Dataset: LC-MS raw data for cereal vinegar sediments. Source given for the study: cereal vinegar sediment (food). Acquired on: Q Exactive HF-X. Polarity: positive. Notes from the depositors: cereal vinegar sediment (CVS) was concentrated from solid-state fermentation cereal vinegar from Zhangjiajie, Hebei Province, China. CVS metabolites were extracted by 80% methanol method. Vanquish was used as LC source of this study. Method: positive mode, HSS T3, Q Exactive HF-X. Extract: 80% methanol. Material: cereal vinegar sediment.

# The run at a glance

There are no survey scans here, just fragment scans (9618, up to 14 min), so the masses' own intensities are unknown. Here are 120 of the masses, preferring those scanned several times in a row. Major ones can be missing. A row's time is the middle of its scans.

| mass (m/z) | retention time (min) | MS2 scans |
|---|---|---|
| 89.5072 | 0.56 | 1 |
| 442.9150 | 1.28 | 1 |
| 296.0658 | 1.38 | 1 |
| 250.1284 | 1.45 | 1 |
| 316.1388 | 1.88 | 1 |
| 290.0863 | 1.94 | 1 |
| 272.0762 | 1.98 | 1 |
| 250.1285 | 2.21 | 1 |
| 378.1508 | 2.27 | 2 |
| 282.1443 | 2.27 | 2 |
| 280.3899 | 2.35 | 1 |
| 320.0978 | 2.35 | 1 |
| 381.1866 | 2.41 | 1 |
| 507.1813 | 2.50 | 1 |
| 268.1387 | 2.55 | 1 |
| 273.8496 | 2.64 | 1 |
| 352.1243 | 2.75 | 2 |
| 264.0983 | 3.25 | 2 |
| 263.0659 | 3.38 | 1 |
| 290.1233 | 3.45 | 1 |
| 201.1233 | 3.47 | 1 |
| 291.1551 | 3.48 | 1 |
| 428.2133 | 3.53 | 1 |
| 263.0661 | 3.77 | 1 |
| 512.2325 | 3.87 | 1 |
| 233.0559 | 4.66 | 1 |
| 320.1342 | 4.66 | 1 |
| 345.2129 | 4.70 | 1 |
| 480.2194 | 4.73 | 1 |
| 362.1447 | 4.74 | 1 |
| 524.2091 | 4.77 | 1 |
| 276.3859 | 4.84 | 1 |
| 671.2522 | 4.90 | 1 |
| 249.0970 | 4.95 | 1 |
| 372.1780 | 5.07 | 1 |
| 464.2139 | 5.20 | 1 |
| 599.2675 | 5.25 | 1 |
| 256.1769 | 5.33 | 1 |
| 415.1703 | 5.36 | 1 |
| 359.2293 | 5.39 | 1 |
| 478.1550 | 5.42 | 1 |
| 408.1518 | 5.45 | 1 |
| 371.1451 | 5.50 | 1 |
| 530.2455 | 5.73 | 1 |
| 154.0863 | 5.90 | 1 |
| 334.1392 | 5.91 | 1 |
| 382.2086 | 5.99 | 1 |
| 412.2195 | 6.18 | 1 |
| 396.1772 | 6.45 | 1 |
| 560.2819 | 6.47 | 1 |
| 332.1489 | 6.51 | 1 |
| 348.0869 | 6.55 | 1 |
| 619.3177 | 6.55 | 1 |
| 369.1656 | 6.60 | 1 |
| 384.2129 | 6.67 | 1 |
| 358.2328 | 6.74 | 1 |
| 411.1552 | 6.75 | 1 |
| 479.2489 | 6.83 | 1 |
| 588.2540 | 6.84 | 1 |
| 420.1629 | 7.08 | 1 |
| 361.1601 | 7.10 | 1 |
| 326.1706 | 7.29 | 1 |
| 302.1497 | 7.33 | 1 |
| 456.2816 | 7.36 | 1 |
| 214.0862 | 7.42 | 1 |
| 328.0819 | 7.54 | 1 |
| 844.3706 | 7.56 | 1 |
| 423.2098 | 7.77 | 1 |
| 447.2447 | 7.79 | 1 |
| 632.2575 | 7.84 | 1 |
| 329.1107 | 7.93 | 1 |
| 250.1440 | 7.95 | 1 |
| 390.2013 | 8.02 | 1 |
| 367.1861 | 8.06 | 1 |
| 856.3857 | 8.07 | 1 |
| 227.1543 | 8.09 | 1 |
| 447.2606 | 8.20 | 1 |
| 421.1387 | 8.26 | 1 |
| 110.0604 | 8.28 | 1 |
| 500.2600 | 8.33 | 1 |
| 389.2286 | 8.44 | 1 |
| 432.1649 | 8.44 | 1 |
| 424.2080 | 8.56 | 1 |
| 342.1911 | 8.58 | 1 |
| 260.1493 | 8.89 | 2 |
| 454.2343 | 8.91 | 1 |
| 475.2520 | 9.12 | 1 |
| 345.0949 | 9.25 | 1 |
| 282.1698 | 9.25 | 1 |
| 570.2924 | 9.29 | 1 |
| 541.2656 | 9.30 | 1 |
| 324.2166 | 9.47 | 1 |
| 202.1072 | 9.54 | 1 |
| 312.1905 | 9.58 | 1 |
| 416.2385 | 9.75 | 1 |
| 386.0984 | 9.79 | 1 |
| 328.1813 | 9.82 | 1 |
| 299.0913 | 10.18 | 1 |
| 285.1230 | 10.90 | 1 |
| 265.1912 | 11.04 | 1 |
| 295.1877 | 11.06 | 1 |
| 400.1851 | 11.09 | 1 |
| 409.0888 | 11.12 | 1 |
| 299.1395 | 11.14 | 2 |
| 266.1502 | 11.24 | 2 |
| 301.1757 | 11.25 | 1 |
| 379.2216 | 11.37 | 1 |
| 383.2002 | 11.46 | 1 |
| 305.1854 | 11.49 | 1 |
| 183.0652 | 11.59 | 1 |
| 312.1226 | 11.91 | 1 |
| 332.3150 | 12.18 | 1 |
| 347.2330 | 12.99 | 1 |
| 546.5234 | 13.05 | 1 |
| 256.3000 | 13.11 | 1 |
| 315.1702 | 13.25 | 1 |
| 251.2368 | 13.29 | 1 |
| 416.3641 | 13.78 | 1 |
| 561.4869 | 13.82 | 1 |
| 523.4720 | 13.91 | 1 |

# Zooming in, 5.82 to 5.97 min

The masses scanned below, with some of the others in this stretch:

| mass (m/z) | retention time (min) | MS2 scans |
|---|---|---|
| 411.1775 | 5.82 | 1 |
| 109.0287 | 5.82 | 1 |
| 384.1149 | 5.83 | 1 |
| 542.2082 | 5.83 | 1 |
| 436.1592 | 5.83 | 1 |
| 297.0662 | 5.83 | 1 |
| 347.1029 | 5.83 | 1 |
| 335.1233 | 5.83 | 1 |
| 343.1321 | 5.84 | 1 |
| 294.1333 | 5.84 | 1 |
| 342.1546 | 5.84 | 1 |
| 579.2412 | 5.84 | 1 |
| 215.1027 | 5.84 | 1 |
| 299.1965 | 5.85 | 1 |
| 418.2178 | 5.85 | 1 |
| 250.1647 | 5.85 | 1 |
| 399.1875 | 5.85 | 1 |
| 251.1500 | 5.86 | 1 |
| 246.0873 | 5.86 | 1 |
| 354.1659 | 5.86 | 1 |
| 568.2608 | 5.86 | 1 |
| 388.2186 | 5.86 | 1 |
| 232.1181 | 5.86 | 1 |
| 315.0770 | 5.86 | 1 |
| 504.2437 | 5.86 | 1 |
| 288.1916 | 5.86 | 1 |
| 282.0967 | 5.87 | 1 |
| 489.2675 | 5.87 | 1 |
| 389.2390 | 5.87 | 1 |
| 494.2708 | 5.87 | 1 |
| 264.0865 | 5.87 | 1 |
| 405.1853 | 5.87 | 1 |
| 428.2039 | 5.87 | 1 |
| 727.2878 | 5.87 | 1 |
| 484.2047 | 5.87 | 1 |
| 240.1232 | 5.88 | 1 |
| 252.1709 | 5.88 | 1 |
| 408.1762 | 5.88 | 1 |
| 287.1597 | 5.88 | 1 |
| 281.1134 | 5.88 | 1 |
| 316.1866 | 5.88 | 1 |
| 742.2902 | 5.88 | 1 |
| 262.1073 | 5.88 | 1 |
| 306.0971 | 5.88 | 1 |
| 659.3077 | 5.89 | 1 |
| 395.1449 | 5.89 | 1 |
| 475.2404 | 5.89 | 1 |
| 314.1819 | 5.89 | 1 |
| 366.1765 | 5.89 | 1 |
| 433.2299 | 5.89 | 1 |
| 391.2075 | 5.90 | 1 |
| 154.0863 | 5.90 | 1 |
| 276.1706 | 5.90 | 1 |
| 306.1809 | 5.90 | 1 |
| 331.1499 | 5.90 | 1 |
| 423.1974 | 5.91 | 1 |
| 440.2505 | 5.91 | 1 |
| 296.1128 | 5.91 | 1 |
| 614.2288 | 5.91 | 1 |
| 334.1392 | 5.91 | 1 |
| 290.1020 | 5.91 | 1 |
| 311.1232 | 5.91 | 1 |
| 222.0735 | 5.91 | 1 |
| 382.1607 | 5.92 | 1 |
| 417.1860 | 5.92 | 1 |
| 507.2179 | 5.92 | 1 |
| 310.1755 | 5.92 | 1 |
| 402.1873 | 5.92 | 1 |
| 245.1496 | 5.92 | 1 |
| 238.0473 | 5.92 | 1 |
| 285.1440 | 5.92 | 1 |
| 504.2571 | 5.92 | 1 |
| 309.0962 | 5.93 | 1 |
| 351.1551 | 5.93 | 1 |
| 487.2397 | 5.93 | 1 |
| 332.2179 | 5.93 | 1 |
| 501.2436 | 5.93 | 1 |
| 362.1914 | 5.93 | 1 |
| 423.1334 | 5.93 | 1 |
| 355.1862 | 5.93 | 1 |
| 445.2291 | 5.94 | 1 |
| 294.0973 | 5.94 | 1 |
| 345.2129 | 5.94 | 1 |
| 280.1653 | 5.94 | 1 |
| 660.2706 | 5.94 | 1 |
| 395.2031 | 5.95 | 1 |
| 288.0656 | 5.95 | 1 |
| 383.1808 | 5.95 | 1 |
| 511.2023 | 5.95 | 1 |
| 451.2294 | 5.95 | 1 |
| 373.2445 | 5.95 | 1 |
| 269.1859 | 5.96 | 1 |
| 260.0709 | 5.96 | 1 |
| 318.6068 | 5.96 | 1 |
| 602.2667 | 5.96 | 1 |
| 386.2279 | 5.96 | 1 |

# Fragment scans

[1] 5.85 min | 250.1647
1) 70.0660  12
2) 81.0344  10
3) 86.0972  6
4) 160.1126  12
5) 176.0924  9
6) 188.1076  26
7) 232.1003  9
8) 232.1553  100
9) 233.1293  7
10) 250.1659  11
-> Ion C11H24NO5+, likely [M+H]+ of C11H23NO5; structure open. Estimated probability 0.98. Class: Organooxygen compounds.
Peaks:
70.0660 C4H8N+
81.0344 C5H5O+
86.0972 C5H12N+
160.1126 C11H14N+
176.0924 C7H14NO4+
232.1553 C11H22NO4+
250.1659 C11H24NO5+ precursor

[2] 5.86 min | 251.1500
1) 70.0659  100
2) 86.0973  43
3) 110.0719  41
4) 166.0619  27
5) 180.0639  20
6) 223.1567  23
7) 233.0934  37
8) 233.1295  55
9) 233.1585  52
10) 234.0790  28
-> Losses from the precursor: CO to 223.1567. Fragments with one fitting formula: 110.0719 C5H8N3+, 86.0973 C5H12N+, 70.0659 C4H8N+. No confident formula. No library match.

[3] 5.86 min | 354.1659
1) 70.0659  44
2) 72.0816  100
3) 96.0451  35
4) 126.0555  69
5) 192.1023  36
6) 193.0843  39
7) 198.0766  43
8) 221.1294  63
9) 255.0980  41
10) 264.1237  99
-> Ion C16H24N3O6+, likely [M+H]+ of C16H23N3O6; structure open. Estimated probability 0.93.
Peaks:
70.0659 C4H8N+
72.0816 C4H10N+
96.0451 C5H6NO+
126.0555 C6H8NO2+
192.1023 C11H14NO2+
198.0766 C9H12NO4+
221.1294 C12H17N2O2+
255.0980 C11H15N2O5+
264.1237 C14H18NO4+

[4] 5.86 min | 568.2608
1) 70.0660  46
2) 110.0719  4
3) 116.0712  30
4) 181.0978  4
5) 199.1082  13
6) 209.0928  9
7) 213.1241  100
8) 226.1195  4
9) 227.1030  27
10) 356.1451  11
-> Ion C25H38N5O10+, likely [M+H]+ of C25H37N5O10; structure open. Estimated probability 0.99. Class: Polypeptides.
Peaks:
70.0660 C4H8N+
110.0719 C5H8N3+
116.0712 C5H10NO2+
181.0978 C9H13N2O2+
199.1082 C9H15N2O3+
209.0928 C10H13N2O3+
213.1241 C10H17N2O3+
226.1195 C10H16N3O3+
227.1030 C10H15N2O4+

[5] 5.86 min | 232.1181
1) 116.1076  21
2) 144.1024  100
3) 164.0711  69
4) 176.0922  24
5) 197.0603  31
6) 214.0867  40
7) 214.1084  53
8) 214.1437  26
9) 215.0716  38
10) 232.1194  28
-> Ion formula probably C10H18NO5+. Estimated probability 0.83.
Peaks:
116.1076 C6H14NO+
144.1024 C7H14NO2+
164.0711 C9H10NO2+
176.0922 C7H14NO4+
214.1084 C10H16NO4+
232.1194 C10H18NO5+ precursor

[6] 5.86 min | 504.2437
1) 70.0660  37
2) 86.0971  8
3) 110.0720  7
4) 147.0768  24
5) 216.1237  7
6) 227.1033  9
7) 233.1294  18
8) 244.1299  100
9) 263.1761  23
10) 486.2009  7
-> Ion C24H34N5O7+, likely [M+H]+ of C24H33N5O7; structure open. Estimated probability 1.00. Class: Polypeptides.
Candidates for C24H33N5O7 [M+H]+, with the chance of each:
NC(=O)CCC(NC(=O)C1CCCN1C(=O)C(Cc1ccc(O)cc1)NC(=O)C1CCCN1)C(=O)O (in silico) (10%)
none of these (90%)
Peaks:
70.0660 C4H8N+
86.0971 C5H12N+
110.0720 C5H8N3+
147.0768 C5H11N2O3+
216.1237 C10H18NO4+
227.1033 C10H15N2O4+
233.1294 C13H17N2O2+
244.1299 C10H18N3O4+
263.1761 C15H23N2O2+

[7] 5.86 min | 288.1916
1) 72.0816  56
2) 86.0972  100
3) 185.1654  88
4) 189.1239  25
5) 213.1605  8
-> Ion C13H26N3O4+, likely [M+H]+ of C13H25N3O4; structure open. Estimated probability 0.99. Class: Polypeptides.
Candidates for C13H25N3O4 [M+H]+, with the chance of each:
Ile-Val-Gly, CCC(C)C(N)C(=O)NC(C(=O)NCC(=O)O)C(C)C (43%)
Val-Ile-Gly, CCC(C)C(NC(=O)C(N)C(C)C)C(=O)NCC(=O)O (4%)
none of these (53%)
Peaks:
72.0816 C4H10N+
86.0972 C5H12N+
185.1654 C10H21N2O+
189.1239 C8H17N2O3+
213.1605 C11H21N2O2+

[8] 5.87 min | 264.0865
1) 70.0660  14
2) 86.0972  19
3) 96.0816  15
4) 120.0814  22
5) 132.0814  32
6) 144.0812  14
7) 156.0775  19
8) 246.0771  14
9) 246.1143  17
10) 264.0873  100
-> Ion formula probably C13H14NO5+. Another ion of the same compound would help confirm this. Estimated probability 0.81.
Peaks:
70.0660 C4H8N+
96.0816 C6H10N+
120.0814 C8H10N+
132.0814 C9H10N+
144.0812 C10H10N+
246.0771 C13H12NO4+
264.0873 C13H14NO5+ precursor

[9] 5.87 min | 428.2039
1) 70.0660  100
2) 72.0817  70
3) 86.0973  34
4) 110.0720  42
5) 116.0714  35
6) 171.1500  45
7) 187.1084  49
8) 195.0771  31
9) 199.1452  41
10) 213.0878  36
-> Fragments with one fitting formula: 171.1500 C9H19N2O+, 116.0714 C5H10NO2+, 110.0720 C5H8N3+, 86.0973 C5H12N+, 72.0817 C4H10N+, 70.0660 C4H8N+. Candidate ion formulas, none certain: C19H30N3O8+, score 0.15; C20H26N7O4+, score 0.11. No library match.

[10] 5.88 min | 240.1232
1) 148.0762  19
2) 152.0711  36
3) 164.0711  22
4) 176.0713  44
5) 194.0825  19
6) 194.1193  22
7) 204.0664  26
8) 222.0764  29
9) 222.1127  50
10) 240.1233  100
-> Composition C12H18NO4+; not identified further. Estimated probability 1.00.
Peaks:
148.0762 C9H10NO+
152.0711 C8H10NO2+
164.0711 C9H10NO2+
176.0713 C10H10NO2+
194.0825 C10H12NO3+
194.1193 C11H16NO2+
222.1127 C12H16NO3+
240.1233 C12H18NO4+ precursor

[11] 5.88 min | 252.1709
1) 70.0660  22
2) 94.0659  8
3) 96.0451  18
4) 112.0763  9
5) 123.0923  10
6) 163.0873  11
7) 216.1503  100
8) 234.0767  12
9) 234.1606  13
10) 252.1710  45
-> Losses from the precursor: H2O to 234.1606, 2 H2O to 216.1503. Candidate ion formulas, none certain: C13H22N3O2+, score 0.86. Top candidate: [M+H]+ of C13H21N3O2. Assuming C13H22N3O2+: fragment formulas: 234.1606 C13H20N3O+, 216.1503 C13H18N3+, 163.0873 C9H11N2O+, 123.0923 C7H11N2+, 112.0763 C6H10NO+, 96.0451 C5H6NO+, 94.0659 C6H8N+, 70.0660 C4H8N+. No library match.

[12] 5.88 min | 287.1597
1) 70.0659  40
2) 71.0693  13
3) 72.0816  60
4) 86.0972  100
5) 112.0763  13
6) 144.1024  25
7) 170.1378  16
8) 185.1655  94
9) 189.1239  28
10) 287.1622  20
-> Ion C13H23N2O5+, likely [M+H]+ of C13H22N2O5; structure open. Estimated probability 0.91. Class: Carboxylic acids and derivatives.
Peaks:
70.0659 C4H8N+
72.0816 C4H10N+
86.0972 C5H12N+
112.0763 C6H10NO+
144.1024 C7H14NO2+
185.1655 C10H21N2O+
189.1239 C8H17N2O3+
287.1622 C13H23N2O5+ precursor

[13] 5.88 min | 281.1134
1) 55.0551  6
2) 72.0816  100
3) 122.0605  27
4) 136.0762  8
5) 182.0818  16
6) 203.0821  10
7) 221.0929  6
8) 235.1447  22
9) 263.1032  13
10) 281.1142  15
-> Ion C13H17N2O5+, likely [M+H]+ of C13H16N2O5; structure open. Estimated probability 0.98. Class: Carboxylic acids and derivatives.
Peaks:
55.0551 C4H7+
72.0816 C4H10N+
122.0605 C7H8NO+
136.0762 C8H10NO+
182.0818 C9H12NO3+
203.0821 C11H11N2O2+
221.0929 C11H13N2O3+
263.1032 C13H15N2O4+
281.1142 C13H17N2O5+ precursor

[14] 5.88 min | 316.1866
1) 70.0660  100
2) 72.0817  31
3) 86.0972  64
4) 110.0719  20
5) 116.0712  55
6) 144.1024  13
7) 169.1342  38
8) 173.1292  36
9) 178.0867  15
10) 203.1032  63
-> Ion C14H26N3O5+, likely [M+H]+ of C14H25N3O5; structure open. Estimated probability 0.99.
Candidates for C14H25N3O5 [M+H]+, with the chance of each:
Leu-Ser-Pro, CC(C)CC(N)C(=O)NC(CO)C(=O)N1CCCC1C(=O)O (8%)
Ile-Ser-Pro, CCC(C)C(N)C(=O)NC(CO)C(=O)N1CCCC1C(=O)O (3%)
none of these (89%)
Peaks:
70.0660 C4H8N+
72.0817 C4H10N+
86.0972 C5H12N+
110.0719 C5H8N3+
116.0712 C5H10NO2+
144.1024 C7H14NO2+
169.1342 C9H17N2O+
173.1292 C8H17N2O2+
203.1032 C8H15N2O4+

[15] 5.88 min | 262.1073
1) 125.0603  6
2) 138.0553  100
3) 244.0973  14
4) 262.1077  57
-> Ion C14H16NO4+, likely [M+H]+ of C14H15NO4; structure open. Estimated probability 0.72.
Peaks:
125.0603 C7H9O2+
138.0553 C7H8NO2+
244.0973 C14H14NO3+
262.1077 C14H16NO4+ precursor

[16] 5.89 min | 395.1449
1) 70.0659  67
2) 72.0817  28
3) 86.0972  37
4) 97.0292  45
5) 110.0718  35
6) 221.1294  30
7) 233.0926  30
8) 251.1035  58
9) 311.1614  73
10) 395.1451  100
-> Ion formula probably C18H23N2O8+. Estimated probability 0.59.
Peaks:
70.0659 C4H8N+
72.0817 C4H10N+
86.0972 C5H12N+
97.0292 C5H5O2+
221.1294 C12H17N2O2+
233.0926 C12H13N2O3+
251.1035 C12H15N2O4+
311.1614 C15H23N2O5+
395.1451 C18H23N2O8+ precursor

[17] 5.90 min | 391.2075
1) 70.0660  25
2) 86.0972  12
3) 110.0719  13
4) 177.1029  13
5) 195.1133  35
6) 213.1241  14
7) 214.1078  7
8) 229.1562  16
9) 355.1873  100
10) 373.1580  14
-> Ion C17H31N2O8+, likely [M+H]+ of C17H30N2O8; structure open. Estimated probability 0.95. Class: Carboxylic acids and derivatives.
Peaks:
70.0660 C4H8N+
86.0972 C5H12N+
177.1029 C10H13N2O+
195.1133 C10H15N2O2+
213.1241 C10H17N2O3+
214.1078 C10H16NO4+
229.1562 C11H21N2O3+
355.1873 C17H27N2O6+

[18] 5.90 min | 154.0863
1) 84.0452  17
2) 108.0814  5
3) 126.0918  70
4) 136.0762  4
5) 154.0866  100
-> Composition C8H12NO2+; not identified further. Estimated probability 1.00.
Peaks:
84.0452 C4H6NO+
108.0814 C7H10N+
126.0918 C7H12NO+
136.0762 C8H10NO+
154.0866 C8H12NO2+ precursor

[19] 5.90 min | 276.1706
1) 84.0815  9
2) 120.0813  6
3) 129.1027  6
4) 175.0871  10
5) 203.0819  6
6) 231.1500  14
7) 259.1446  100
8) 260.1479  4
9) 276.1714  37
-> Ion C15H22N3O2+, likely [M+H]+ of C15H21N3O2; structure open. Estimated probability 0.70. Class: Carboxylic acids and derivatives.
Candidates for C15H21N3O2 [M+H]+, with the chance of each:
3-(4-aminobutyl)-6-benzylpiperazine-2,5-dione, NCCCCC1NC(=O)C(Cc2ccccc2)NC1=O (39%)
none of these (61%)
Peaks:
84.0815 C5H10N+
120.0813 C8H10N+
129.1027 C6H13N2O+
175.0871 C10H11N2O+
203.0819 C11H11N2O2+
231.1500 C14H19N2O+
259.1446 C15H19N2O2+
276.1714 C15H22N3O2+ precursor

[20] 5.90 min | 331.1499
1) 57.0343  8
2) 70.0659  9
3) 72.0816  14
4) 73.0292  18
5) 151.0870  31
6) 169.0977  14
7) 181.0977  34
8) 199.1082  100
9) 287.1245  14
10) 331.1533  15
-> Ion C14H23N2O7+, likely [M+H]+ of C14H22N2O7; structure open. Estimated probability 0.96.
Peaks:
57.0343 C3H5O+
70.0659 C4H8N+
72.0816 C4H10N+
73.0292 C3H5O2+
151.0870 C8H11N2O+
169.0977 C8H13N2O2+
181.0977 C9H13N2O2+
199.1082 C9H15N2O3+
287.1245 C12H19N2O6+
331.1533 C14H23N2O7+ precursor

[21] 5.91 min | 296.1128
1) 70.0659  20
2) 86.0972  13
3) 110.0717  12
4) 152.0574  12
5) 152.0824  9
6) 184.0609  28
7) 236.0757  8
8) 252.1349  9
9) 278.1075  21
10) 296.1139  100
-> Ion formula probably C14H18NO6+. Estimated probability 0.72.
Peaks:
70.0659 C4H8N+
86.0972 C5H12N+
184.0609 C8H10NO4+
296.1139 C14H18NO6+ precursor

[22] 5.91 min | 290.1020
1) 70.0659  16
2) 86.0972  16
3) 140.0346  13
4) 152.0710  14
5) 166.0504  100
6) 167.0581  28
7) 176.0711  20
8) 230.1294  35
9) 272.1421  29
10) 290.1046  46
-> Ion C15H16NO5+, likely [M+H]+ of C15H15NO5; structure open. Estimated probability 0.84.
Peaks:
70.0659 C4H8N+
140.0346 C6H6NO3+
152.0710 C8H10NO2+
166.0504 C8H8NO3+
167.0581 C8H9NO3+•
176.0711 C10H10NO2+
290.1046 C15H16NO5+ precursor

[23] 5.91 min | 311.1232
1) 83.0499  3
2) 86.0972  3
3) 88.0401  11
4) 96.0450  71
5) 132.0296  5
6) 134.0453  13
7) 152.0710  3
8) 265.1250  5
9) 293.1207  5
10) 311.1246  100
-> Ion formula probably C14H19N2O6+. The call may need more than this one scan. Estimated probability 0.66.
Peaks:
83.0499 C5H7O+
86.0972 C5H12N+
88.0401 C3H6NO2+
96.0450 C5H6NO+
132.0296 C4H6NO4+
134.0453 C4H8NO4+
152.0710 C8H10NO2+
311.1246 C14H19N2O6+ precursor

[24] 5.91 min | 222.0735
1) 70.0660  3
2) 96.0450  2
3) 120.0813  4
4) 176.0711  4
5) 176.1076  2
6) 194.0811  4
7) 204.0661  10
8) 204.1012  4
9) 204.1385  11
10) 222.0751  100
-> Fragments with one fitting formula: 120.0813 C8H10N+, 96.0450 C5H6NO+, 70.0660 C4H8N+. No confident formula. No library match.

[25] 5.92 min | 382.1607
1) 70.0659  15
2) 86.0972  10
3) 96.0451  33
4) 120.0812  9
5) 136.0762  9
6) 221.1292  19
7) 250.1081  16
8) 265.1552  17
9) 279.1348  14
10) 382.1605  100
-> Candidate ion formulas, none certain: C17H24N3O7+, score 0.85. Top candidate: [M+H]+ of C17H23N3O7. Assuming C17H24N3O7+: peaks explained: 279.1348 C14H19N2O4+, 265.1552 C14H21N2O3+, 250.1081 C13H16NO4+, 221.1292 C12H17N2O2+, 136.0762 C8H10NO+, 120.0812 C8H10N+, 96.0451 C5H6NO+, 86.0972 C5H12N+, 70.0659 C4H8N+. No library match.

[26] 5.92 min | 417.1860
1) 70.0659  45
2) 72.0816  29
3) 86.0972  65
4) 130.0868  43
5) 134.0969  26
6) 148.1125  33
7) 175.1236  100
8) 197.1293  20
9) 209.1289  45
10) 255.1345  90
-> Losses from the precursor: C6H10O5 to 255.1345. Fragments with one fitting formula: 148.1125 C10H14N+, 134.0969 C9H12N+, 130.0868 C6H12NO2+, 86.0972 C5H12N+, 72.0816 C4H10N+, 70.0659 C4H8N+. Candidate ion formulas, none certain: C18H29N2O9+, score 0.29. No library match.

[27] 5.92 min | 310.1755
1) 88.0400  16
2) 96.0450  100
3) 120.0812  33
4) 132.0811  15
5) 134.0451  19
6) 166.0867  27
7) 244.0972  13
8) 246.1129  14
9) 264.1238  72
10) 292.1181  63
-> Tentatively Pro-Pro-Pro, O=C(O)C1CCCN1C(=O)C1CCCN1C(=O)C1CCCN1 or a related isomer (C15H23N3O4, [M+H]+). Estimated probability 0.57.
Peaks:
88.0400 C3H6NO2+
96.0450 C5H6NO+
120.0812 C8H10N+
132.0811 C9H10N+
134.0451 C4H8NO4+
166.0867 C9H12NO2+
246.1129 C14H16NO3+
264.1238 C14H18NO4+

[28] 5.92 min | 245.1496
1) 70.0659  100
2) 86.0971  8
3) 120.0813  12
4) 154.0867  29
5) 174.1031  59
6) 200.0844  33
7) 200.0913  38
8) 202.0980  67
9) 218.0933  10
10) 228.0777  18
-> Ion formula probably C11H21N2O4+.

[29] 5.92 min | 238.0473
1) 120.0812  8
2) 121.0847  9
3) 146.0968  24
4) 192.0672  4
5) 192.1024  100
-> Ion formula probably C12H9NNaO3+. Another ion of the same compound would help confirm this. Much of the strong signal is not assigned to this ion.

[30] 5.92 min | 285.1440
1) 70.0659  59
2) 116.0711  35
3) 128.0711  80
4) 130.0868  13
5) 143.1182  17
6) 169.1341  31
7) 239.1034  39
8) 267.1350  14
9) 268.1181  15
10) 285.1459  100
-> Composition C13H21N2O5+; not identified further. Estimated probability 0.99. Class: Carboxylic acids and derivatives.
Peaks:
70.0659 C4H8N+
116.0711 C5H10NO2+
128.0711 C6H10NO2+
130.0868 C6H12NO2+
143.1182 C7H15N2O+
169.1341 C9H17N2O+
239.1034 C11H15N2O4+
267.1350 C13H19N2O4+
285.1459 C13H21N2O5+ precursor

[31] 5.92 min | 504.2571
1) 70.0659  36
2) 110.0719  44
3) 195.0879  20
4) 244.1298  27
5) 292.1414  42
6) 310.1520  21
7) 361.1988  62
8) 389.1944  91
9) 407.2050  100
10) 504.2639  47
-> Fragments with one fitting formula: 110.0719 C5H8N3+, 70.0659 C4H8N+. No confident formula. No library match.

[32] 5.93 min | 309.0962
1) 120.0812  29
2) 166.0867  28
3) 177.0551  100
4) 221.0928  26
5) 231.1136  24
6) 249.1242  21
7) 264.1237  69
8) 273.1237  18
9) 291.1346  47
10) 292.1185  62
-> Losses from the precursor: C5H8O4 to 177.0551. Fragments with one fitting formula: 120.0812 C8H10N+. No confident formula. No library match.

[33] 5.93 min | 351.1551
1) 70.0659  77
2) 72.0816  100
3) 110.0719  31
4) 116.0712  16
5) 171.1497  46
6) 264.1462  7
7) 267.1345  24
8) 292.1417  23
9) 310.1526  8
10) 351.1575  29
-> Ion formula probably C17H23N2O6+. A better scan would help confirm this. Estimated probability 0.76.
Peaks:
70.0659 C4H8N+
72.0816 C4H10N+
116.0712 C5H10NO2+
171.1497 C9H19N2O+
267.1345 C13H19N2O4+
351.1575 C17H23N2O6+ precursor

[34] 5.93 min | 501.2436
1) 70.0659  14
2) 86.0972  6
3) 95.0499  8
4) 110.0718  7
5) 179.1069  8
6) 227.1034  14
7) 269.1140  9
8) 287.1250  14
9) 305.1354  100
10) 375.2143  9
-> Candidate ion formulas, none certain: C23H37N2O10+, score 0.60. Assuming C23H37N2O10+: assigned ions: 375.2143 C17H31N2O7+, 305.1354 C12H21N2O7+, 287.1250 C12H19N2O6+, 269.1140 C12H17N2O5+, 227.1034 C10H15N2O4+, 179.1069 C11H15O2+, 95.0499 C6H7O+, 86.0972 C5H12N+, 70.0659 C4H8N+. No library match.

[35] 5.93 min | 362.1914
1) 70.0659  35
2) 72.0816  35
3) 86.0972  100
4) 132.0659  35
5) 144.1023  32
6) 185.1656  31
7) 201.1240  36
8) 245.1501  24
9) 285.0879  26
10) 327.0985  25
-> Ion C15H28N3O7+, likely [M+H]+ of C15H27N3O7; structure open. Estimated probability 0.96.
Peaks:
70.0659 C4H8N+
72.0816 C4H10N+
86.0972 C5H12N+
132.0659 C5H10NO3+
144.1023 C7H14NO2+
185.1656 C10H21N2O+
201.1240 C9H17N2O3+
245.1501 C11H21N2O4+

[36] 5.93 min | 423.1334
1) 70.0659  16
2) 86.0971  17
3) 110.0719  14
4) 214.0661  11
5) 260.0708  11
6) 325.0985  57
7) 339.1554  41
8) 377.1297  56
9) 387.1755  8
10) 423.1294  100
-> Losses from the precursor: CH2O2 to 377.1297. Candidate ion formulas, none certain: C18H23N4O6S+, score 0.53. Top candidate: [M+H]+ of C18H22N4O6S. Assuming C18H23N4O6S+: fragment formulas: 377.1297 C17H21N4O4S+, 325.0985 C13H17N4O4S+, 110.0719 C5H8N3+, 86.0971 C5H12N+, 70.0659 C4H8N+. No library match.

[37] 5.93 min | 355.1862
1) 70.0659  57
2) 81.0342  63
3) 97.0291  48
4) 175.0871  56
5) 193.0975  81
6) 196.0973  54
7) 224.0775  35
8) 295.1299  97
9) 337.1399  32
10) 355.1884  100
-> Composition C17H27N2O6+; not identified further. Estimated probability 0.96.
Peaks:
70.0659 C4H8N+
81.0342 C5H5O+
97.0291 C5H5O2+
175.0871 C10H11N2O+
193.0975 C10H13N2O2+
196.0973 C10H14NO3+
295.1299 C14H19N2O5+
355.1884 C17H27N2O6+ precursor

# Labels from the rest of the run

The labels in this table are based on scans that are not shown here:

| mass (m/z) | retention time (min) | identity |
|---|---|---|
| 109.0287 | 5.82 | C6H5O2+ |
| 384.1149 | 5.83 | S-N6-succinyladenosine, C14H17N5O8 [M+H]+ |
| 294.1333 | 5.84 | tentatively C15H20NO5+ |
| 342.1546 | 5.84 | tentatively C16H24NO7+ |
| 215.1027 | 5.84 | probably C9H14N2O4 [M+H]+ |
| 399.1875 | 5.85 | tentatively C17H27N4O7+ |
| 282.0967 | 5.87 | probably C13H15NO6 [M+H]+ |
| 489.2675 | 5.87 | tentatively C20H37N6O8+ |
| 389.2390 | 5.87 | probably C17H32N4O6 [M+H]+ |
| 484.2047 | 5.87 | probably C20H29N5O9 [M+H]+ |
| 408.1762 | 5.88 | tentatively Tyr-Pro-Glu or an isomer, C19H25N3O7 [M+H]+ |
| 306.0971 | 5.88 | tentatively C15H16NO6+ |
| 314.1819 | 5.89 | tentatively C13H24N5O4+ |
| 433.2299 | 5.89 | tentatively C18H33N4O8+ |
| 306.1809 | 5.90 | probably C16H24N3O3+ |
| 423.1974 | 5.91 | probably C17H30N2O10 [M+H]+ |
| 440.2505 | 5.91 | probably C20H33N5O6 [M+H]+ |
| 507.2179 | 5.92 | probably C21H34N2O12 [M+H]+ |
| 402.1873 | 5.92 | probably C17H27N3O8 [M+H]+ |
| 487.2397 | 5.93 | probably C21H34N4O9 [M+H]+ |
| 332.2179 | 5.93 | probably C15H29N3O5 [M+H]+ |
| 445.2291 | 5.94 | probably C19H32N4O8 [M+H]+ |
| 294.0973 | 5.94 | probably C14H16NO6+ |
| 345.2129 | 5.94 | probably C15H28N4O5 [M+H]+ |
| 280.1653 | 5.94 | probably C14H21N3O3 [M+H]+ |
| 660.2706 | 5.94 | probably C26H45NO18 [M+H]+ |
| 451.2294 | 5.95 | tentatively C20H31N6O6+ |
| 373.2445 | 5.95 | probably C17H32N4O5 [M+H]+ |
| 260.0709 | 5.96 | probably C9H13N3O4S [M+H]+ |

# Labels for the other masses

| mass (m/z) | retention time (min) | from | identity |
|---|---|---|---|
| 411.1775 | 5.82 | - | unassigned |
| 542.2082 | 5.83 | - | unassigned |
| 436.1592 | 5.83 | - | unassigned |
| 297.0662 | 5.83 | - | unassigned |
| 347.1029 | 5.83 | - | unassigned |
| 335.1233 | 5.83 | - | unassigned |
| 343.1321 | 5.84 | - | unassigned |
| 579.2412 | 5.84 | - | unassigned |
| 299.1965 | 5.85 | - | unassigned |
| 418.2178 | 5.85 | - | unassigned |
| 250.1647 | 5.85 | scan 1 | probably C11H23NO5 [M+H]+ |
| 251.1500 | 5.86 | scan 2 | unassigned |
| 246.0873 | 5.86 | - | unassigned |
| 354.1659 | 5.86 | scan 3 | probably C16H23N3O6 [M+H]+ |
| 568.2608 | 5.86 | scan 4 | probably C25H37N5O10 [M+H]+ |
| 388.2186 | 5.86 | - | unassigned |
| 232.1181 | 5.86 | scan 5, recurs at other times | tentatively C10H18NO5+ (perhaps background, or a peak's tail) |
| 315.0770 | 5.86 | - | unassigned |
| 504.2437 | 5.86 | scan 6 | probably C24H33N5O7 [M+H]+ |
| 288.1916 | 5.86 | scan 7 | probably C13H25N3O4 [M+H]+ |
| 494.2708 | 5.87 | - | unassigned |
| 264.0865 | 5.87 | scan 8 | tentatively C13H14NO5+ |
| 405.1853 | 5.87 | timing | probably [M+H-H2O]+ of the molecule that gives 423.1974 (C17H30N2O10) |
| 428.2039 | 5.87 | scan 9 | unassigned |
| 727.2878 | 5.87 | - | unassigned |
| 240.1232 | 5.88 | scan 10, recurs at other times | C12H18NO4+ (perhaps background, or a peak's tail) |
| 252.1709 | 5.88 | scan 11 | unassigned |
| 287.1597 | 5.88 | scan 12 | probably C13H22N2O5 [M+H]+ |
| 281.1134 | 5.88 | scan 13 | probably C13H16N2O5 [M+H]+ |
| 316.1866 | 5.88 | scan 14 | probably C14H25N3O5 [M+H]+ |
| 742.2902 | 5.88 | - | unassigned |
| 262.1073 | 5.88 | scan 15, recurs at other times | probably C14H15NO4 [M+H]+ (perhaps background, or a peak's tail) |
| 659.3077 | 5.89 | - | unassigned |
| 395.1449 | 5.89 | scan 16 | tentatively C18H23N2O8+ |
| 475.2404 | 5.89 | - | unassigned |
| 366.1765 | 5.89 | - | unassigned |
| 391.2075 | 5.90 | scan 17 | probably C17H30N2O8 [M+H]+ |
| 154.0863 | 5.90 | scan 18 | C8H12NO2+ |
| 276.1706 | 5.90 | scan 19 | probably C15H21N3O2 [M+H]+ |
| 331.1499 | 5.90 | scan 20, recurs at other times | probably C14H22N2O7 [M+H]+ (perhaps background, or a peak's tail) |
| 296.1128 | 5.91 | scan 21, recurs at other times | tentatively C14H18NO6+ (perhaps background, or a peak's tail) |
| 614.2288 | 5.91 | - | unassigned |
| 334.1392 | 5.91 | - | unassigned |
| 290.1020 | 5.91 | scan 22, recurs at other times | probably C15H15NO5 [M+H]+ (perhaps background, or a peak's tail) |
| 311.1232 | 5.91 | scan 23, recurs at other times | tentatively C14H19N2O6+ (perhaps background, or a peak's tail) |
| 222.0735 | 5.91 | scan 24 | unassigned |
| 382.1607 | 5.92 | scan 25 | unassigned |
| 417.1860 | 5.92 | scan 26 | unassigned |
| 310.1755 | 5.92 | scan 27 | tentatively Pro-Pro-Pro or an isomer, C15H23N3O4 [M+H]+ |
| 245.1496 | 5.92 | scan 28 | tentatively C11H21N2O4+ |
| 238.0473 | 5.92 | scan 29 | tentatively C12H9NNaO3+ (the spectrum may be mixed) |
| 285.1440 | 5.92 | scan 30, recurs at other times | C13H21N2O5+ (perhaps background, or a peak's tail) |
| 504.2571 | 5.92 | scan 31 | unassigned |
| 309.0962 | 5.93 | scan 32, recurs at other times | unassigned (perhaps background, or a peak's tail) |
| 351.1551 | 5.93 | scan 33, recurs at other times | tentatively C17H23N2O6+ (perhaps background, or a peak's tail) |
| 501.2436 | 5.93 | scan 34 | unassigned |
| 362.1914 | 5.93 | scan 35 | probably C15H27N3O7 [M+H]+ |
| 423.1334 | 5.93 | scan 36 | unassigned |
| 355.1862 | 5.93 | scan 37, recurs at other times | C17H27N2O6+ (perhaps background, or a peak's tail) |
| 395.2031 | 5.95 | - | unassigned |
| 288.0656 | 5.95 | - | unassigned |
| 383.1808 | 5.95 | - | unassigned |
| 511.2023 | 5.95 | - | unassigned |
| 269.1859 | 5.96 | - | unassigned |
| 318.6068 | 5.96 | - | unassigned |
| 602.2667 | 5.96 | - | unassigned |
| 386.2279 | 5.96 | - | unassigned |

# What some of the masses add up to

- At 5.91 min, 2 masses probably come from one molecule, C17H30N2O10: 423.1974 [M+H]+ and 405.1853 [M+H-H2O]+.